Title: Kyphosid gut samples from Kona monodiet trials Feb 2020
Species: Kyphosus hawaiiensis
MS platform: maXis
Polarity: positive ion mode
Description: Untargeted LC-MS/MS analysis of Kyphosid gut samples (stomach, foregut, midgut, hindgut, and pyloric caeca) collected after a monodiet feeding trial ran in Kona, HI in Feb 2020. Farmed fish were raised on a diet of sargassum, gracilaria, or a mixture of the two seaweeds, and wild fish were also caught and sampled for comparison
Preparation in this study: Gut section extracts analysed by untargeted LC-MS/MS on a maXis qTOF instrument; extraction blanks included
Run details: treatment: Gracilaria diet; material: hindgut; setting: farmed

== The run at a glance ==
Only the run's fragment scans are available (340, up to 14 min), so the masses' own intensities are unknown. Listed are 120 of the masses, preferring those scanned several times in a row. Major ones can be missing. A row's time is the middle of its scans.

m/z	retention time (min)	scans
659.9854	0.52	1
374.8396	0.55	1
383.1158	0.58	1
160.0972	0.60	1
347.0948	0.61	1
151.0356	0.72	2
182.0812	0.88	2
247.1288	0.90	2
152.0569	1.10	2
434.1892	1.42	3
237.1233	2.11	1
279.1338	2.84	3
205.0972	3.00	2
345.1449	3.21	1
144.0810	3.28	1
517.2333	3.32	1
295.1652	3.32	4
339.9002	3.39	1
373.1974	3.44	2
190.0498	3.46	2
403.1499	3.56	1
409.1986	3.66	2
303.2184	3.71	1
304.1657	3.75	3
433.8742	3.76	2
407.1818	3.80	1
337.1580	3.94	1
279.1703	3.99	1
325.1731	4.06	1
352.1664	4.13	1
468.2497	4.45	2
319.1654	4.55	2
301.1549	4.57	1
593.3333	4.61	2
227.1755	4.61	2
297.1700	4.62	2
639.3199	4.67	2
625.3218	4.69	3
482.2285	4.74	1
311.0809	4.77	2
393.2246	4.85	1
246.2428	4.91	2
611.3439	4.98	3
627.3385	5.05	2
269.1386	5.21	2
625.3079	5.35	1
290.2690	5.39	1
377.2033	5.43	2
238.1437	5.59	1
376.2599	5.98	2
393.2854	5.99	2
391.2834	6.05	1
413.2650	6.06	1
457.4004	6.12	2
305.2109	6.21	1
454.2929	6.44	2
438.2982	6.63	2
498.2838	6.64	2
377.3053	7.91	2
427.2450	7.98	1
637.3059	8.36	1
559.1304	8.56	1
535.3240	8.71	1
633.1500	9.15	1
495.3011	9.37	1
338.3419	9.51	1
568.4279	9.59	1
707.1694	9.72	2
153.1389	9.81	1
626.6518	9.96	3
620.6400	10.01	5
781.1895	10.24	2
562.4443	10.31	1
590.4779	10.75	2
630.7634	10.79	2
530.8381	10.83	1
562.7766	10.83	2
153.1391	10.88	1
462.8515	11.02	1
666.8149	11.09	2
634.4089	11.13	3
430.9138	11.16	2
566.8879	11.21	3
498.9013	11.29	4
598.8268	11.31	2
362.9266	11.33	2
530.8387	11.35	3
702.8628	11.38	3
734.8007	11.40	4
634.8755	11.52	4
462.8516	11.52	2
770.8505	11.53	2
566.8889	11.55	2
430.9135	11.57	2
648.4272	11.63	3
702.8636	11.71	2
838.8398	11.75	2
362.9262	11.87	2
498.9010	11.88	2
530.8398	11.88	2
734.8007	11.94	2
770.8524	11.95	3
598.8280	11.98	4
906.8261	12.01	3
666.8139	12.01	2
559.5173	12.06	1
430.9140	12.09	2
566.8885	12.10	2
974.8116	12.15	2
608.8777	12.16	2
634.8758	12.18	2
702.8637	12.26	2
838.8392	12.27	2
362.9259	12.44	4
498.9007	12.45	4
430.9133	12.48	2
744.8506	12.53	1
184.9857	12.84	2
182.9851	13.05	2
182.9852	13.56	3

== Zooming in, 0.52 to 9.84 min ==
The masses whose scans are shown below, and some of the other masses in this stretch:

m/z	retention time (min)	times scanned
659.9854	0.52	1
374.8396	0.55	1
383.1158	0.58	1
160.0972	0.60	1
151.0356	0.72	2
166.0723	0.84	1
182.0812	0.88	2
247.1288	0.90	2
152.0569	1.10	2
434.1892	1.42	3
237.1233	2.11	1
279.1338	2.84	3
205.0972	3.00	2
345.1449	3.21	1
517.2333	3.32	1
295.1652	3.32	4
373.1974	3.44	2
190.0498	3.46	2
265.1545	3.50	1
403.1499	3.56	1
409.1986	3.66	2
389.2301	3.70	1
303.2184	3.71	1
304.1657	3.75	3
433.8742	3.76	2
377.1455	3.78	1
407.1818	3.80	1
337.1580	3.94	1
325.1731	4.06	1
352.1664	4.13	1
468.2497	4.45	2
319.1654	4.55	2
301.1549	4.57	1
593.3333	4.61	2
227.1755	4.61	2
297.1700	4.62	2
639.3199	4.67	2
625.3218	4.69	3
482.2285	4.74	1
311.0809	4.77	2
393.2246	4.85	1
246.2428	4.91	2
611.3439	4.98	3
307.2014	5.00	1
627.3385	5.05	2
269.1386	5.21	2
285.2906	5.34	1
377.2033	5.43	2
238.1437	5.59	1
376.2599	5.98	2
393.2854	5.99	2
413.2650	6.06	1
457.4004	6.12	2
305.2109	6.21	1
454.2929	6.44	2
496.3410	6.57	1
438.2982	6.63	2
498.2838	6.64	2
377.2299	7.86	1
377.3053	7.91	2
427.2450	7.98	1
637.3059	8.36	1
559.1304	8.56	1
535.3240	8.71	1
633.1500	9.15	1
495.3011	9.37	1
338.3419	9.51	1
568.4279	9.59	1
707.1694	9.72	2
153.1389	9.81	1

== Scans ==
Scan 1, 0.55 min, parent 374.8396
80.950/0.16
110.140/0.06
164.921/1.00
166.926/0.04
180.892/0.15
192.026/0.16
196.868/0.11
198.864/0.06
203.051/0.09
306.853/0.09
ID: Likely inorganic or metal-containing ion.

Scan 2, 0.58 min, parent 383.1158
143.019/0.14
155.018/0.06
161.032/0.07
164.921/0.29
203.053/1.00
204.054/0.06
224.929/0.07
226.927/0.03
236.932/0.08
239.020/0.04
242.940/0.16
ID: Ion formula C12H24NaO12+; adduct and structure open.
Annotated peaks:
m/z 203.053 C6H12NaO6+ (loss of C6H12O6)

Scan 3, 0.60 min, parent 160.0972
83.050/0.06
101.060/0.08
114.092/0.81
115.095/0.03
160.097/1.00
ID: Likely formula C7H13NO3 ([M+H]+, ion C7H14NO3+).
Annotated peaks:
m/z 160.097 precursor
m/z 114.092 C6H12NO+ (loss of CH2O2)
m/z 101.060 C5H9O2+ (loss of C2H5NO)
m/z 83.050 C5H7O+ (loss of C2H7NO2)
Ranked candidates for C7H13NO3 [M+H]+:
Betonicine, C[N+]1(C)CC(O)CC1C(=O)[O-] 25%
1-ethyl-4-hydroxypyrrolidine-2-carboxylic acid, CCN1CC(O)CC1C(=O)O 6%
4-hydroxy-1-methylpiperidine-2-carboxylic acid, CN1CCC(O)CC1C(=O)O 3%
none of these 66%

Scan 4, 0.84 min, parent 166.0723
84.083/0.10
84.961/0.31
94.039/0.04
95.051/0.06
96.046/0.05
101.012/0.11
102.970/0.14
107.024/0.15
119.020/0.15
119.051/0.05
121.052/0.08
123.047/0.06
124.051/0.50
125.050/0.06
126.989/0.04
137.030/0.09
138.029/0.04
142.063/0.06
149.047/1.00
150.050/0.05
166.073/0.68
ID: Best ion formula, uncertain: C6H8N5O+. This spectrum alone may not be enough to confirm it.
Annotated peaks:
m/z 166.073 precursor
m/z 149.047 C6H5N4O+ (loss of NH3)
m/z 124.051 C5H6N3O+ (loss of CH2N2)
m/z 121.052 C5H5N4+ (loss of CH3NO)
m/z 107.024 C5H3N2O+ (loss of CH5N3)
Ranked candidates for C6H7N5O [M+H]+:
7-MeG, Cn1cnc2nc(N)nc(O)c21 17%
none of these 83%

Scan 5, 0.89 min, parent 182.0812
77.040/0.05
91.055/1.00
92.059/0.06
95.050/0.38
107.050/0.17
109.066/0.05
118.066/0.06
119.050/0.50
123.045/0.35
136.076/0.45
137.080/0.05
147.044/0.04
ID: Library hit: Tyrosine; C9H11NO3; [M+H]+; NC(Cc1ccc(O)cc1)C(=O)O.
Annotated peaks:
m/z 147.044 C9H7O2+ (loss of H2O + NH3)
m/z 136.076 C8H10NO+ tyrosine immonium
m/z 123.045 C7H7O2+ (loss of C2H5NO)
m/z 119.050 C8H7O+ (loss of CH5NO2)
m/z 109.066 C7H9O+ from *Cc1ccc(O)cc1
m/z 107.050 C7H7O+ hydroxybenzyl
m/z 95.050 C6H7O+ from *c1ccc(O)cc1
m/z 91.055 C7H7+ benzyl/tropylium
m/z 77.040 C6H5+ phenyl

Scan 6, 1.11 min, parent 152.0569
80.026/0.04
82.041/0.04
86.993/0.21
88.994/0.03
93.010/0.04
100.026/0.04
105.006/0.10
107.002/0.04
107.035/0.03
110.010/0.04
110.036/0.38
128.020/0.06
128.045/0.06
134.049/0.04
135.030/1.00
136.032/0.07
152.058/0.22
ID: Ion formula C5H6N5O+; adduct and structure open.
Annotated peaks:
m/z 152.058 precursor
m/z 135.030 C5H3N4O+ (loss of NH3)
m/z 110.036 C4H4N3O+ (loss of CH2N2)
m/z 82.041 C3H4N3+ (loss of C2H2N2O)

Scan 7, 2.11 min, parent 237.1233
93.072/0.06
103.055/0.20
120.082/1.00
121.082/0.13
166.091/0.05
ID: Likely formula C12H16N2O3 ([M+H]+, ion C12H17N2O3+).
Annotated peaks:
m/z 120.082 C8H10N+ (loss of C4H7NO3)
m/z 103.055 C8H7+ (loss of C4H10N2O3)

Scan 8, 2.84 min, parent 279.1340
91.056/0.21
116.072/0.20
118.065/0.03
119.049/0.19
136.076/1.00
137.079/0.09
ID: Formula C14H18N2O4, ion [M+H]+. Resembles tyrosyl-proline (NC(Cc1ccc(O)cc1)C(=O)N1CCCC1C(=O)O) but not peak for peak; possibly an isomer.
Annotated peaks:
m/z 136.076 C8H10NO+ (loss of C6H9NO3)
m/z 119.049 C8H7O+ (loss of C6H12N2O3)
m/z 118.065 C8H8N+ (loss of C6H11NO4)

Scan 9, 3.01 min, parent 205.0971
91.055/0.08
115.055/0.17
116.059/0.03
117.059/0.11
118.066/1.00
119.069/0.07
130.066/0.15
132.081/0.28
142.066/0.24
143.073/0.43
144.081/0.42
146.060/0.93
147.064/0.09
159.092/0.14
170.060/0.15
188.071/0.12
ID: [M+H]+, C11H12N2O2, NC(Cc1c[nH]c2ccccc12)C(=O)O, Tryptophan [level 2].
Annotated peaks:
m/z 188.071 C11H10NO2+ (loss of NH3)
m/z 170.060 C11H8NO+ (loss of H2O + NH3)
m/z 159.092 C10H11N2+ tryptophan immonium
m/z 146.060 C9H8NO+ (loss of C2H5NO)
m/z 144.081 C10H10N+ (loss of CH3NO2)
m/z 143.073 C10H9N+•
m/z 142.066 C10H8N+ (loss of CH5NO2)
m/z 132.081 C9H10N+ from *Cc1c[nH]c2ccccc12
m/z 130.066 C9H8N+ indolylmethyl (quinolinium)
m/z 118.066 C8H8N+ from *c1c[nH]c2ccccc12
m/z 115.055 C9H7+ (loss of C2H6N2O2)
m/z 91.055 C7H7+ (loss of C4H6N2O2)

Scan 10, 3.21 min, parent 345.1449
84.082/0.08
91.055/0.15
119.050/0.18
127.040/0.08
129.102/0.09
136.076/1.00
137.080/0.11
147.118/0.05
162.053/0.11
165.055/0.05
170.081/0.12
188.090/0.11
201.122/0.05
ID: Formula C18H20N2O5, ion [M+H]+. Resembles Tyr-Tyr (NC(Cc1ccc(O)cc1)C(=O)NC(Cc1ccc(O)cc1)C(=O)O) but not peak for peak; possibly an isomer.
Annotated peaks:
m/z 165.055 C9H9O3+ (loss of C9H12N2O2)
m/z 136.076 C8H10NO+
m/z 129.102 C6H13N2O+
m/z 119.050 C8H7O+
m/z 91.055 C7H7+

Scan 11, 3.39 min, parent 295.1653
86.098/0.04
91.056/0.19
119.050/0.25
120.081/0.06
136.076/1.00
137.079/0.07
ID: [M+H]+ of C15H22N2O4: H-Tyr-Leu-OH, CC(C)CC(NC(=O)C(N)Cc1ccc(O)cc1)C(=O)O, or an isomer much like it.
Annotated peaks:
m/z 136.076 C8H10NO+ (loss of C7H13NO3)
m/z 120.081 C8H10N+ (loss of C7H13NO4)
m/z 119.050 C8H7O+ (loss of C7H16N2O3)
Ranked candidates for C15H22N2O4 [M+H]+:
H-Tyr-Leu-OH, CC(C)CC(NC(=O)C(N)Cc1ccc(O)cc1)C(=O)O 41%
H-Tyr-Ile-OH, CCC(C)C(NC(=O)C(N)Cc1ccc(O)cc1)C(=O)O 9%
none of these 50%

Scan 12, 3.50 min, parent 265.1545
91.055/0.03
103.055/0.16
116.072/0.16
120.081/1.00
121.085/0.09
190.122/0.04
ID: Likely formula C14H20N2O3 ([M+H]+, ion C14H21N2O3+). Class: Carboxylic acids and derivatives.
Annotated peaks:
m/z 120.081 C8H10N+ (loss of C6H11NO3)
m/z 116.072 C5H10NO2+ (loss of C9H11NO)
m/z 103.055 C8H7+ (loss of C6H14N2O3)

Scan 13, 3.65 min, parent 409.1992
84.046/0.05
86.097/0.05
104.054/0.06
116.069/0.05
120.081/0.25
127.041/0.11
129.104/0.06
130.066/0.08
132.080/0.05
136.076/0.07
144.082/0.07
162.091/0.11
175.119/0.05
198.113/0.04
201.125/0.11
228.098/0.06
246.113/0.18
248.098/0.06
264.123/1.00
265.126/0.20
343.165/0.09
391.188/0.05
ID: Fragments with one fitting formula: 136.076 C8H10NO+, 130.066 C9H8N+, 120.081 C8H10N+, 86.097 C5H12N+. Possible markers: 120.081 (phenylalanine immonium). No formula scored well. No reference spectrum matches.

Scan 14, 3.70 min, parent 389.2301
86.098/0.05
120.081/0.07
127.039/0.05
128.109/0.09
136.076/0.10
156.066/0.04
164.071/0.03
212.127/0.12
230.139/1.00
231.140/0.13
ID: Likely formula C18H32N2O7 ([M+H]+, ion C18H33N2O7+).
Annotated peaks:
m/z 230.139 C11H20NO4+ (loss of C7H13NO3)
m/z 136.076 C8H10NO+
m/z 127.039 C6H7O3+
m/z 120.081 C8H10N+

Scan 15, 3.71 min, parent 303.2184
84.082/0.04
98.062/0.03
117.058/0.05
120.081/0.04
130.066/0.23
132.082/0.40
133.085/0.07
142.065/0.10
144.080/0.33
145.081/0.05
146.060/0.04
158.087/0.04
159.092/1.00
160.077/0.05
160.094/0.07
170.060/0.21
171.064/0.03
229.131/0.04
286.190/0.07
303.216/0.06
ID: Likely formula C17H26N4O ([M+H]+, ion C17H27N4O+).
Annotated peaks:
m/z 303.216 precursor
m/z 160.077 C10H10NO+ (loss of C7H17N3)
m/z 159.092 C10H11N2+ (loss of C7H16N2O)
m/z 144.080 C10H10N+ (loss of C7H17N3O)
m/z 142.065 C10H8N+ (loss of C7H19N3O)
m/z 132.082 C9H10N+ (loss of C8H17N3O)
m/z 130.066 C9H8N+ (loss of C8H19N3O)
m/z 84.082 C5H10N+
Ranked candidates for C17H26N4O [M+H]+:
CN(C)C(C)(C)CNC(=O)C(N)Cc1c[nH]c2ccccc12 20%
2-amino-N-(6-aminohexyl)-3-(1H-indol-3-yl)propanamide, NCCCCCCNC(=O)C(N)Cc1c[nH]c2ccccc12 5%
CC(C)N(C)CCNC(=O)C(N)Cc1c[nH]c2ccccc12 4%
CCN(CC)CCNC(=O)C(N)Cc1c[nH]c2ccccc12 3%
none of these 68%

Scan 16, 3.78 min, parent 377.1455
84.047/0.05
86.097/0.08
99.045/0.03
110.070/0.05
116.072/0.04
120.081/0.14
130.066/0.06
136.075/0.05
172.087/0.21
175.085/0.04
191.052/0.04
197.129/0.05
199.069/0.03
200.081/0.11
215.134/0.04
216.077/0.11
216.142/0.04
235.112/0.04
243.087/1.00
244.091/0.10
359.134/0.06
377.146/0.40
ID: Level 3: C17H20N4O6 | [M+H]+ | Riboflavin or isomer | Cc1cc2nc3c(=O)[nH]c(=O)nc-3n(CC(O)C(O)C(O)CO)c2cc1C.
Annotated peaks:
m/z 377.146 precursor
m/z 243.087 C11H15O6+ (loss of C6H6N4)
m/z 216.077 C11H10N3O2+ (loss of C6H11NO4)
m/z 200.081 C8H12N2O4+•
m/z 172.087 C10H10N3+
m/z 99.045 C5H7O2+

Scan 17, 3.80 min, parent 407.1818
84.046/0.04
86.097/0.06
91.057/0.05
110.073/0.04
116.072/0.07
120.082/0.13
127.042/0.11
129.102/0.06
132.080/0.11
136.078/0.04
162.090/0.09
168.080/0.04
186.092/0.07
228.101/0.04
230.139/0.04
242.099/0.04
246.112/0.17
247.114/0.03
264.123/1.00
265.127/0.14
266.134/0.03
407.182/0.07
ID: Fragments with one fitting formula: 132.080 C9H10N+, 120.082 C8H10N+, 116.072 C5H10NO2+, 86.097 C5H12N+. No formula scored well. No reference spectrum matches.

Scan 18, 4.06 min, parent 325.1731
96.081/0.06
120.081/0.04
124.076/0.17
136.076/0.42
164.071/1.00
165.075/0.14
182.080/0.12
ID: Fragments with one fitting formula: 124.076 C7H10NO+, 96.081 C6H10N+. No formula scored well. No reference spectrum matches.

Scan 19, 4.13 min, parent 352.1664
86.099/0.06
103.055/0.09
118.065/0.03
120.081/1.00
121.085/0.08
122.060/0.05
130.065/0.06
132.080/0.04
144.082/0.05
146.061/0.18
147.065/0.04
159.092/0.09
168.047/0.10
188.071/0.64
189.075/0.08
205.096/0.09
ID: C20H21N3O3, [M+H]+: H-phe-trp-oh or an isomer (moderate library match). NC(Cc1ccccc1)C(=O)NC(Cc1c[nH]c2ccccc12)C(=O)O.
Annotated peaks:
m/z 188.071 C11H10NO2+ (loss of C9H12N2O)
m/z 159.092 C10H11N2+ (loss of C10H11NO3)
m/z 146.061 C9H8NO+
m/z 144.082 C10H10N+
m/z 132.080 C9H10N+
m/z 130.065 C9H8N+
m/z 120.081 C8H10N+
m/z 103.055 C8H7+

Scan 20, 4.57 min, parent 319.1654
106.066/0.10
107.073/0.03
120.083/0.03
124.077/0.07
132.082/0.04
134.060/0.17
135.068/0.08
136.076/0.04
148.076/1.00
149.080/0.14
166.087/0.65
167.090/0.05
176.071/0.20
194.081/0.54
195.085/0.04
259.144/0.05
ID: Likely formula C17H22N2O4 ([M+H]+, ion C17H23N2O4+).
Annotated peaks:
m/z 259.144 C15H19N2O2+ (loss of C2H4O2)
m/z 194.081 C10H12NO3+ (loss of C7H11NO)
m/z 176.071 C10H10NO2+ (loss of C7H13NO2)
m/z 166.087 C9H12NO2+ (loss of C8H11NO2)
m/z 148.076 C9H10NO+ (loss of C8H13NO3)
m/z 134.060 C8H8NO+ (loss of C9H15NO3)
m/z 124.077 C7H10NO+ (loss of C10H13NO3)
m/z 106.066 C7H8N+

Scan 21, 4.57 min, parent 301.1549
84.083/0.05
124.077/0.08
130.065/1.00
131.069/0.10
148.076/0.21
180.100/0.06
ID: Best ion formula, uncertain: C17H21N2O3+. Possibly formed in the source.
Annotated peaks:
m/z 148.076 C9H10NO+ (loss of C8H11NO2)
m/z 130.065 C9H8N+ (loss of C8H13NO3)
m/z 124.077 C7H10NO+ (loss of C10H11NO2)

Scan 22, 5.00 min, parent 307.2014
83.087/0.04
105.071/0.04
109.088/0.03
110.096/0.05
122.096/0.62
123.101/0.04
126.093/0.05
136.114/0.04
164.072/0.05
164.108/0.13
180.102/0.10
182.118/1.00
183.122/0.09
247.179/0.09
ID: Best ion formula, uncertain: C17H27N2O3+.
Annotated peaks:
m/z 182.118 C10H16NO2+ (loss of C7H11NO)
m/z 180.102 C10H14NO2+ (loss of C7H13NO)
m/z 164.108 C10H14NO+ (loss of C7H13NO2)
m/z 164.072 C9H10NO2+ (loss of C8H17NO)
m/z 126.093 C7H12NO+ (loss of C10H15NO2)
m/z 122.096 C8H12N+ (loss of C9H15NO3)
m/z 110.096 C7H12N+ (loss of C10H15NO3)
m/z 83.087 C6H11+

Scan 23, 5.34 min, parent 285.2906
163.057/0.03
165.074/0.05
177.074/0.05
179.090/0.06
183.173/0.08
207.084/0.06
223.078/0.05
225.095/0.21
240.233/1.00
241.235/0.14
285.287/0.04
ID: [M+H]+ of C17H36N2O; a weak lead is N-[3-(Dimethylamino)propyl]dodecanamide, CCCCCCCCCCCC(=O)NCCCN(C)C or something close to it.
Annotated peaks:
m/z 240.233 C15H30NO+ (loss of C2H7N)
Ranked candidates for C17H36N2O [M+H]+:
N-[3-(Dimethylamino)propyl]dodecanamide, CCCCCCCCCCCC(=O)NCCCN(C)C 50%
N-[2-(dimethylamino)ethyl]tridecanamide, CCCCCCCCCCCCC(=O)NCCN(C)C 12%
N-[3-(ethylamino)propyl]dodecanamide, CCCCCCCCCCCC(=O)NCCCNCC 5%
none of these 33%

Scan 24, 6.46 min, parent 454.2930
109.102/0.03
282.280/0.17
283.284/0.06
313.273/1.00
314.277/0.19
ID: Fragments are those of a lysophosphatidylethanolamine. Mass fits LPE 16:0, C21H44NO7P, as [M+H]+.
Annotated peaks:
m/z 313.273 C19H37O3+ (loss of C2H8NO4P)
m/z 282.280 C18H36NO+ (loss of C3H9O6P)

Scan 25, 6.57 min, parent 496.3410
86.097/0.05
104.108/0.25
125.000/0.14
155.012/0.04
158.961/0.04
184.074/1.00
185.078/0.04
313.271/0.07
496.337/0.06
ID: Level 3: LPC 16:0 | C24H50NO7P | [M+H]+. The spectrum gives chain length, not branching or attachment site.
Annotated peaks:
m/z 496.337 precursor
m/z 184.074 C5H15NO4P+
m/z 125.000 C2H6O4P+
m/z 86.097 C5H12N+

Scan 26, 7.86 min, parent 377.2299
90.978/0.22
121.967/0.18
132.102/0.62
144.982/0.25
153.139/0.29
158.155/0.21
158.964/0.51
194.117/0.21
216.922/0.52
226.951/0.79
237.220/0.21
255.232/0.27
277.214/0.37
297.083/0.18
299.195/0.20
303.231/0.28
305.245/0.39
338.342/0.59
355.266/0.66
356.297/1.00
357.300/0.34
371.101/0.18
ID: Precursor loses C2H2O3 to 303.231. Fragments with one fitting formula: 158.155 C9H20NO+, 153.139 C9H17N2+. No formula scored well. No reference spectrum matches.

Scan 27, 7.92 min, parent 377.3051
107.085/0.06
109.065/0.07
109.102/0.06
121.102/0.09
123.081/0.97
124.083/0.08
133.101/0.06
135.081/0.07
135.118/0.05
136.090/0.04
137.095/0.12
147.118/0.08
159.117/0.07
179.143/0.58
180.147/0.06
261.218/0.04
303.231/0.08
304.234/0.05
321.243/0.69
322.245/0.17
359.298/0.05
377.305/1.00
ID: Ion formula C24H41O3+; adduct and structure open.
Annotated peaks:
m/z 377.305 precursor
m/z 359.298 C24H39O2+ (loss of H2O)
m/z 321.243 C20H33O3+ (loss of C4H8)
m/z 179.143 C12H19O+ (loss of C12H22O2)
m/z 159.117 C12H15+
m/z 147.118 C11H15+
m/z 135.118 C10H15+
m/z 135.081 C9H11O+
m/z 133.101 C10H13+
m/z 123.081 C8H11O+
m/z 121.102 C9H13+
m/z 109.102 C8H13+
m/z 109.065 C7H9O+
m/z 107.085 C8H11+

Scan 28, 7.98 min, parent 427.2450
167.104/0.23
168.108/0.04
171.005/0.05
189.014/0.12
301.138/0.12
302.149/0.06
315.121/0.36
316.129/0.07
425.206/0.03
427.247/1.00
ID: Likely formula C24H36O5 ([M+Na]+, ion C24H36NaO5+).
Annotated peaks:
m/z 427.247 precursor
m/z 316.129 C16H21NaO5+•
m/z 315.121 C16H20NaO5+ (loss of C8H16)
m/z 302.149 C16H23NaO4+•
m/z 167.104 C8H16NaO2+
Ranked candidates for C24H36O5 [M+Na]+:
CCCCC(CC)COC(=O)c1ccccc1C(=O)OCC(CC)CCC(C)=O (in silico) 8%
2-O-octanoyl 1-O-octyl benzene-1,2-dicarboxylate, CCCCCCCCOC(=O)c1ccccc1C(=O)OC(=O)CCCCCCC 5%
none of these 87%

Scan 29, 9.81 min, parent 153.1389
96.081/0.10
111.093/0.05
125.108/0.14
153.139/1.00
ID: Ion formula C9H17N2+; adduct and structure open. Class: Azepanes.
Annotated peaks:
m/z 153.139 precursor
m/z 125.108 C7H13N2+ (loss of C2H4)
m/z 96.081 C6H10N+ (loss of C3H7N)

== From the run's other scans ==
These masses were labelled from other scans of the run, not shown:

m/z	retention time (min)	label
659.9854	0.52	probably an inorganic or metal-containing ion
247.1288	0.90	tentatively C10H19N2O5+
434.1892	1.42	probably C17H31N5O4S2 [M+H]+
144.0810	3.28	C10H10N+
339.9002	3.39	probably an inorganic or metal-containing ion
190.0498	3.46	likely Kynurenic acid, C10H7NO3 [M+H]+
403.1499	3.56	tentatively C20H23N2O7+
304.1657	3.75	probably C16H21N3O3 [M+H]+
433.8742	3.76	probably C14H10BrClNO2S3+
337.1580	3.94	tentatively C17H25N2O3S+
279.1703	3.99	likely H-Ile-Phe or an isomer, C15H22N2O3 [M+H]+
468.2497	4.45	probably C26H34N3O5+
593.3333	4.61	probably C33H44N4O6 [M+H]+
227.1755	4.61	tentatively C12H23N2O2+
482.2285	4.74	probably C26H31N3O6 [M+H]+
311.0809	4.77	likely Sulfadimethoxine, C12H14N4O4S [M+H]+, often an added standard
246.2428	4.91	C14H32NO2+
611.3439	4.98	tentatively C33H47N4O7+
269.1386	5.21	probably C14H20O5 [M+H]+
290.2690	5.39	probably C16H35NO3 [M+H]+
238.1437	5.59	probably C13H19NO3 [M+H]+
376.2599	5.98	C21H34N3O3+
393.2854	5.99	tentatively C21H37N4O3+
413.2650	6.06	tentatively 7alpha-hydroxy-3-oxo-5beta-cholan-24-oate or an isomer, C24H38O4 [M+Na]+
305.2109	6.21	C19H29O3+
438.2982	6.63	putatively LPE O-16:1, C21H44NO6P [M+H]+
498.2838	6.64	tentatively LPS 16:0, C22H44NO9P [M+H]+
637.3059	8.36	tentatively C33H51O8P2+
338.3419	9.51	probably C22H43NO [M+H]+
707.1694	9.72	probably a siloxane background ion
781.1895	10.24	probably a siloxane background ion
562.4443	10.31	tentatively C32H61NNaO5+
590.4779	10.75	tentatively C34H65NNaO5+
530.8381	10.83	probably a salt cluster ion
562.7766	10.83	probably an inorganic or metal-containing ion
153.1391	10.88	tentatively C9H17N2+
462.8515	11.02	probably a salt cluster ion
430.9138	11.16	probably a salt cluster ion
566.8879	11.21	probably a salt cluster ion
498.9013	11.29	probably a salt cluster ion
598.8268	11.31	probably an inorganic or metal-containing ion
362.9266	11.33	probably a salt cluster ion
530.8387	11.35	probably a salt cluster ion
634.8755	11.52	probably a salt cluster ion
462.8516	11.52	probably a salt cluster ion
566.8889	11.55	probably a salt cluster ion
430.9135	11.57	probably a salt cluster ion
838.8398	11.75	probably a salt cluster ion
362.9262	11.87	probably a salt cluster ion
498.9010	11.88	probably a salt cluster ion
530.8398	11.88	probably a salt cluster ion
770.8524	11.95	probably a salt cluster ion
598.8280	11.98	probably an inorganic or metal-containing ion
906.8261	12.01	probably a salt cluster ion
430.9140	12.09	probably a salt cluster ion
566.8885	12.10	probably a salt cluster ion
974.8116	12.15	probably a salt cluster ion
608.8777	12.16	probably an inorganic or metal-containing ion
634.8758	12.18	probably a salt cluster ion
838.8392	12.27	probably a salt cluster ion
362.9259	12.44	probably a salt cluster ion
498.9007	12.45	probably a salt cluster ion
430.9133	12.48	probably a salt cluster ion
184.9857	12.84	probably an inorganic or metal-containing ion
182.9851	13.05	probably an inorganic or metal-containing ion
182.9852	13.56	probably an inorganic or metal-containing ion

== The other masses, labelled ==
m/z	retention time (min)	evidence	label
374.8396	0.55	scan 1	probably an inorganic or metal-containing ion
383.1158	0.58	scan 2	C12H24NaO12+
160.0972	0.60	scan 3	probably C7H13NO3 [M+H]+
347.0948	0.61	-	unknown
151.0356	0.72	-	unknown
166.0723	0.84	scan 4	tentatively C6H8N5O+
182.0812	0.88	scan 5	putatively Tyrosine, C9H11NO3 [M+H]+
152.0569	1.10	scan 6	C5H6N5O+
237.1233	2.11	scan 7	probably C12H16N2O3 [M+H]+
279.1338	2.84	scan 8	tentatively tyrosyl-proline or an isomer, C14H18N2O4 [M+H]+
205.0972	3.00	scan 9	putatively Tryptophan, C11H12N2O2 [M+H]+
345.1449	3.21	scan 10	tentatively Tyr-Tyr or an isomer, C18H20N2O5 [M+H]+
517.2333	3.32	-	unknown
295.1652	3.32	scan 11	H-Tyr-Leu-OH or an isomer, C15H22N2O4 [M+H]+
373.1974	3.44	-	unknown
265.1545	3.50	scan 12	probably C14H20N2O3 [M+H]+
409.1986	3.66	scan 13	unknown
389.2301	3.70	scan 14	probably C18H32N2O7 [M+H]+
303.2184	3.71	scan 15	probably C17H26N4O [M+H]+
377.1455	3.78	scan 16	tentatively Riboflavin or an isomer, C17H20N4O6 [M+H]+
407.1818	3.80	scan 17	unknown
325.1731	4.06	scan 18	unknown
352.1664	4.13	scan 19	tentatively H-phe-trp-oh or an isomer, C20H21N3O3 [M+H]+
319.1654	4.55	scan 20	probably C17H22N2O4 [M+H]+
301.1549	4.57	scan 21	tentatively C17H21N2O3+
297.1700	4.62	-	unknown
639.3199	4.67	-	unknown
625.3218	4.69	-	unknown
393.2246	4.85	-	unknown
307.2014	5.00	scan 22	tentatively C17H27N2O3+
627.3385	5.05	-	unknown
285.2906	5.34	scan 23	tentatively N-[3-(Dimethylamino)propyl]dodecanamide or an isomer, C17H36N2O [M+H]+, usually a lab contaminant
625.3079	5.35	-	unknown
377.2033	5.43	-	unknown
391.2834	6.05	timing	probably [M+H]+ of the molecule that gives 413.2650 (tentatively 7alpha-hydroxy-3-oxo-5beta-cholan-24-oate or an isomer)
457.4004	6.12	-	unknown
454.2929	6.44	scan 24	LPE 16:0, C21H44NO7P [M+H]+
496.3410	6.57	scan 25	LPC 16:0, C24H50NO7P [M+H]+
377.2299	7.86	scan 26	unknown
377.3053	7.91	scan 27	C24H41O3+
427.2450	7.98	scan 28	probably C24H36O5 [M+Na]+
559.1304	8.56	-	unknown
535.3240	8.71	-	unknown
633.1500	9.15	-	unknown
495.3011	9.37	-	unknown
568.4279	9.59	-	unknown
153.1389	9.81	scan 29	C9H17N2+
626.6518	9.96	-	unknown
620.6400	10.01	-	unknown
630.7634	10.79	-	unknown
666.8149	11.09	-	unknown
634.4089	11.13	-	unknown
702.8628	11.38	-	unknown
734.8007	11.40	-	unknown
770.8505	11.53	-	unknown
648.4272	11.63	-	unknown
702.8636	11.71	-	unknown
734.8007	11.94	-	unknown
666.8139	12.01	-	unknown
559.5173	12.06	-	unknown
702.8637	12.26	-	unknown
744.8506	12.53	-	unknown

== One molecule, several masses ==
- At 6.06 min, 2 masses probably come from one molecule, tentatively 7alpha-hydroxy-3-oxo-5beta-cholan-24-oate or an isomer (C24H38O4): 413.2650 [M+Na]+ and 391.2834 [M+H]+.